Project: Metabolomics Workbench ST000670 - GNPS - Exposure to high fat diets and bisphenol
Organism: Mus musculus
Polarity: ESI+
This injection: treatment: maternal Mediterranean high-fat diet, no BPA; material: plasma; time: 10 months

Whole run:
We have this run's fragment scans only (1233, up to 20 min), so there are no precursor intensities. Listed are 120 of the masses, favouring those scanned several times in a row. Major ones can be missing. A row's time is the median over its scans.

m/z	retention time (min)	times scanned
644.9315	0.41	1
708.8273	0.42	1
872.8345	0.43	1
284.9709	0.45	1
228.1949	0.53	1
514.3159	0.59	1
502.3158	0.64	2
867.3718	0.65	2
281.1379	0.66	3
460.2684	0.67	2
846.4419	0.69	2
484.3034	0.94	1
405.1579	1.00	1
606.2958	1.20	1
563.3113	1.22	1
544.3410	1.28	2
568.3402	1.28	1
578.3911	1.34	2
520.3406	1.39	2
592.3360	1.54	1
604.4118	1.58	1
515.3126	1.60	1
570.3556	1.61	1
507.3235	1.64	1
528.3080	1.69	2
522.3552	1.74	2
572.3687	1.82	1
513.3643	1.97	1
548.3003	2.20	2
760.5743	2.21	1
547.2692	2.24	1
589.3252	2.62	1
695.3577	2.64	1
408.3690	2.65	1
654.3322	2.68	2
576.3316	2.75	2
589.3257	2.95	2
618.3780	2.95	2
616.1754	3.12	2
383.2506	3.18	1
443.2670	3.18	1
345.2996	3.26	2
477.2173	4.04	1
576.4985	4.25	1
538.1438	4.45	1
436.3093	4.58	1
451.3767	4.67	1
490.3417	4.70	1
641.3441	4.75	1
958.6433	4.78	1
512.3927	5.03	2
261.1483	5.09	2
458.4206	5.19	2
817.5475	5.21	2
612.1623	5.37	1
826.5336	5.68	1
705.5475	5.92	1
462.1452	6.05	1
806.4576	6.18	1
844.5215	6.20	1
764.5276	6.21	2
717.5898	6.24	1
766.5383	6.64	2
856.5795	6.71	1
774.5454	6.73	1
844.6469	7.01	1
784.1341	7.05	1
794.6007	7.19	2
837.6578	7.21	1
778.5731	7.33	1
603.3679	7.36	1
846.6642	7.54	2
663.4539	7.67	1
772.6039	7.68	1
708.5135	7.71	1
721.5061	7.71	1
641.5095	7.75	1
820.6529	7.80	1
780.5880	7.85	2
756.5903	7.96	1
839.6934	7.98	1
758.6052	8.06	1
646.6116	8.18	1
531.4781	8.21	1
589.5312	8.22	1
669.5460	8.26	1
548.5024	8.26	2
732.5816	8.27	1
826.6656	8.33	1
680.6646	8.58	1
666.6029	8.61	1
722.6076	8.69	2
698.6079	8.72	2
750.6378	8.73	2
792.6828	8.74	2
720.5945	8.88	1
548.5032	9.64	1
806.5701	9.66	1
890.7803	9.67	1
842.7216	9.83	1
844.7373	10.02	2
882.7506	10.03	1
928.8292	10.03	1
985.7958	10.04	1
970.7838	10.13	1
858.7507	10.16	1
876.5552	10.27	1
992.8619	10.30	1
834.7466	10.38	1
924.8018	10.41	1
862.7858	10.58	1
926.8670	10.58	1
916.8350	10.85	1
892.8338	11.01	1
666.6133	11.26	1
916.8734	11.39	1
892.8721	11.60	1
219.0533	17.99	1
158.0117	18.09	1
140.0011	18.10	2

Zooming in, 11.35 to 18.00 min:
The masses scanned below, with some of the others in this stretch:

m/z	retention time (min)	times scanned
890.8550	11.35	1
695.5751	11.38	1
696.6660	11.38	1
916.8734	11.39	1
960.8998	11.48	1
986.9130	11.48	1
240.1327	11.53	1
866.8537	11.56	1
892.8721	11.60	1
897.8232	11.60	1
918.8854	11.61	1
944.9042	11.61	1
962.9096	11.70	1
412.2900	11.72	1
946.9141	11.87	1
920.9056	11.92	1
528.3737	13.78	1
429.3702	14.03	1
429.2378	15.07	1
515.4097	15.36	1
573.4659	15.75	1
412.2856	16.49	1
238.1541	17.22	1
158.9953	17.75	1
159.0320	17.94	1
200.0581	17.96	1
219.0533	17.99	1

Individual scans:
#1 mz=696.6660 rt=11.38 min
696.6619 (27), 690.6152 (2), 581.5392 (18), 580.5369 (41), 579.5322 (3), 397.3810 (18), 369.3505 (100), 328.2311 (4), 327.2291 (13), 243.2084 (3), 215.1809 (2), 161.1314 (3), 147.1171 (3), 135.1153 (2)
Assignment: [M+NH4]+ of CE 20:1, C47H82O2 (rule-based lipid annotation). The chain is known only by its carbons and double bonds.
Fragment ions: 696.6619 C47H86NO2+ (precursor); 397.3810 C29H49+; 369.3505 C27H45+

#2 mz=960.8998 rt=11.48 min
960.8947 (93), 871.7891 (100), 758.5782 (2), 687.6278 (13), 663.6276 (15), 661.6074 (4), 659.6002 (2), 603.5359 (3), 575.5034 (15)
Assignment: Tentative composition C61H118NO6+.

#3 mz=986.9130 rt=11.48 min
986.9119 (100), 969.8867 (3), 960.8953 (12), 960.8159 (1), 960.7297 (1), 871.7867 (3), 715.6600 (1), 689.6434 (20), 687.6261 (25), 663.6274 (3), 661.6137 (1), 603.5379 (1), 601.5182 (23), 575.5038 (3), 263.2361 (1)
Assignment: The ion is C63H120NO6+. Likely class: Glycerolipids.
Fragment ions: 986.9119 C63H120NO6+ (precursor); 969.8867 C63H117O6+ (NH3 lost); 960.8953 C61H118NO6+ (C2H2 lost); 689.6434 C45H85O4+; 687.6261 C45H83O4+; 663.6274 C43H83O4+; 601.5182 C39H69O4+; 575.5038 C37H67O4+

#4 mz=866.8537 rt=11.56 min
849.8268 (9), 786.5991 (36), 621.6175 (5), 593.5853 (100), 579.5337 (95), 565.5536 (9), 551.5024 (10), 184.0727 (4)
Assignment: Tentative composition C55H112NO5+.

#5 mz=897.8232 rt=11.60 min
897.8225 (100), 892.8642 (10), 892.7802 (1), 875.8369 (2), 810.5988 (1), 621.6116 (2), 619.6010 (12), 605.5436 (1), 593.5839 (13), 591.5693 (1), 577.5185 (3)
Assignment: Tentative composition C57H110NaO5+.
Fragment ions: 897.8225 C57H110NaO5+ (precursor); 605.5436 C37H74NaO4+; 593.5839 C39H77O3+

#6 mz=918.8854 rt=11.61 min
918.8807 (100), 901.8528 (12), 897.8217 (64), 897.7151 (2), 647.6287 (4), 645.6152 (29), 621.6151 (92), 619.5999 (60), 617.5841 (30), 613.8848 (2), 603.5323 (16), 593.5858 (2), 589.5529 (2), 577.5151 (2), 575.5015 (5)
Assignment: The ion is C59H116NO5+. Likely class: Glycerolipids.
Fragment ions: 918.8807 C59H116NO5+ (precursor); 901.8528 C59H113O5+ (NH3 lost); 647.6287 C43H83O3+; 645.6152 C43H81O3+; 621.6151 C41H81O3+; 619.5999 C41H79O3+; 617.5841 C41H77O3+

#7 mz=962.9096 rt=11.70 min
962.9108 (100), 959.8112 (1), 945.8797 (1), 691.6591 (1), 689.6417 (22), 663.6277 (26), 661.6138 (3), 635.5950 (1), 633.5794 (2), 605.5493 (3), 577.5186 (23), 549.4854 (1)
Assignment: [M+NH4]+ of TG 58:1, C61H116O6 (rule-based lipid annotation).
Fragment ions: 962.9108 C61H120NO6+ (precursor); 691.6591 C45H87O4+; 689.6417 C45H85O4+; 663.6277 C43H83O4+; 661.6138 C43H81O4+; 633.5794 C41H77O4+; 605.5493 C39H73O4+; 577.5186 C37H69O4+

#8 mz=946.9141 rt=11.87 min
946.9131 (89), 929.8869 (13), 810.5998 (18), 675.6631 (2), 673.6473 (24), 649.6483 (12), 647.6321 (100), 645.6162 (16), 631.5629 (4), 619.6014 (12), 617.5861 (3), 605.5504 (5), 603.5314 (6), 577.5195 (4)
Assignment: Tentative composition C61H120NO5+.
Fragment ions: 946.9131 C61H120NO5+ (precursor); 929.8869 C61H117O5+ (NH3 lost); 673.6473 C45H85O3+; 649.6483 C43H85O3+; 647.6321 C43H83O3+; 645.6162 C43H81O3+; 619.6014 C41H79O3+; 605.5504 C39H73O4+; 577.5195 C37H69O4+

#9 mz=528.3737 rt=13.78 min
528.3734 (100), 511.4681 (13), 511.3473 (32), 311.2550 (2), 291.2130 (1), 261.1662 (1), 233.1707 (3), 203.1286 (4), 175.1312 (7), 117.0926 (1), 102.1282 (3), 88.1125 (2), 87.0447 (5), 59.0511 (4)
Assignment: Tentative composition C25H54NO10+. The call may need more than this one scan.
Fragment ions: 528.3734 C25H54NO10+ (precursor); 511.3473 C25H51O10+ (NH3 lost); 203.1286 C10H19O4+; 87.0447 C4H7O2+

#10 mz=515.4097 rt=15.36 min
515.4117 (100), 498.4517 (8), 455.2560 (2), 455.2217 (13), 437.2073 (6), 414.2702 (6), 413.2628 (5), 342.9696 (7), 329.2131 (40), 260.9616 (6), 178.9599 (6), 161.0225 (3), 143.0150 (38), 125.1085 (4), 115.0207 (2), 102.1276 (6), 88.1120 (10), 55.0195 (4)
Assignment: By mass alone: 102.1276 C6H16N+, 88.1120 C5H14N+. No confident formula. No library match.

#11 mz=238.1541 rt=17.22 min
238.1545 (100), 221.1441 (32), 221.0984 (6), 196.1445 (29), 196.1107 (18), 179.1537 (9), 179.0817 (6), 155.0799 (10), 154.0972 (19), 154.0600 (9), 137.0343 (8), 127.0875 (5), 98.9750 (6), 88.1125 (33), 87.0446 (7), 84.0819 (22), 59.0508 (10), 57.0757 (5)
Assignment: Precursor loses C2H2O to 196.1445, C3H9N to 179.0817. By mass alone: 127.0875 C6H11N2O+, 88.1125 C5H14N+, 87.0446 C4H7O2+. No confident formula. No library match.

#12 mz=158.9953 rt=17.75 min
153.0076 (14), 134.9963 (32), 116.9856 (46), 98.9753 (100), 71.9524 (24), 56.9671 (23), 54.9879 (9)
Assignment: Likely inorganic or metal-containing ion.

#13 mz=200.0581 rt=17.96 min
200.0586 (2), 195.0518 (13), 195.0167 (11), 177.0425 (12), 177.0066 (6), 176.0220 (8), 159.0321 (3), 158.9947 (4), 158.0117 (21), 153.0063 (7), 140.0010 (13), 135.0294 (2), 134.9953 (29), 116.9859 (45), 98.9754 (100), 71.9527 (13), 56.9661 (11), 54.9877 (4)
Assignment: Likely calcium adduct ion: CaC7H14NO3+.

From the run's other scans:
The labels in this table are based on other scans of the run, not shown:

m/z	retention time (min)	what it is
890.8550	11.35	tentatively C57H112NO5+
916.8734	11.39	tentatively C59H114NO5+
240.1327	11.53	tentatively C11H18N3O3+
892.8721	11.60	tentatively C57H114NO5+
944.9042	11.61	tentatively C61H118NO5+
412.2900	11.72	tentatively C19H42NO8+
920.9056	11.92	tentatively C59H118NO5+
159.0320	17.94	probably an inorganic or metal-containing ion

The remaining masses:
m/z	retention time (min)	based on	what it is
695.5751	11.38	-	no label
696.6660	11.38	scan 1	CE 20:1, C47H82O2 [M+NH4]+
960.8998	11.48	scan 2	tentatively C61H118NO6+
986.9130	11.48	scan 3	C63H120NO6+
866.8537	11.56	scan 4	tentatively C55H112NO5+
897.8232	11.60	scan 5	tentatively C57H110NaO5+
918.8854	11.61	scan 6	C59H116NO5+
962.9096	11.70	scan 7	TG 58:1, C61H116O6 [M+NH4]+
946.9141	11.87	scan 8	tentatively C61H120NO5+
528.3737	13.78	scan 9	tentatively C25H54NO10+
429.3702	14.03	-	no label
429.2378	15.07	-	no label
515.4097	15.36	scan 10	no label
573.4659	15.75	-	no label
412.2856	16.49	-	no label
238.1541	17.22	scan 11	no label
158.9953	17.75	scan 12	probably an inorganic or metal-containing ion
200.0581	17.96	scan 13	probably a calcium adduct ion
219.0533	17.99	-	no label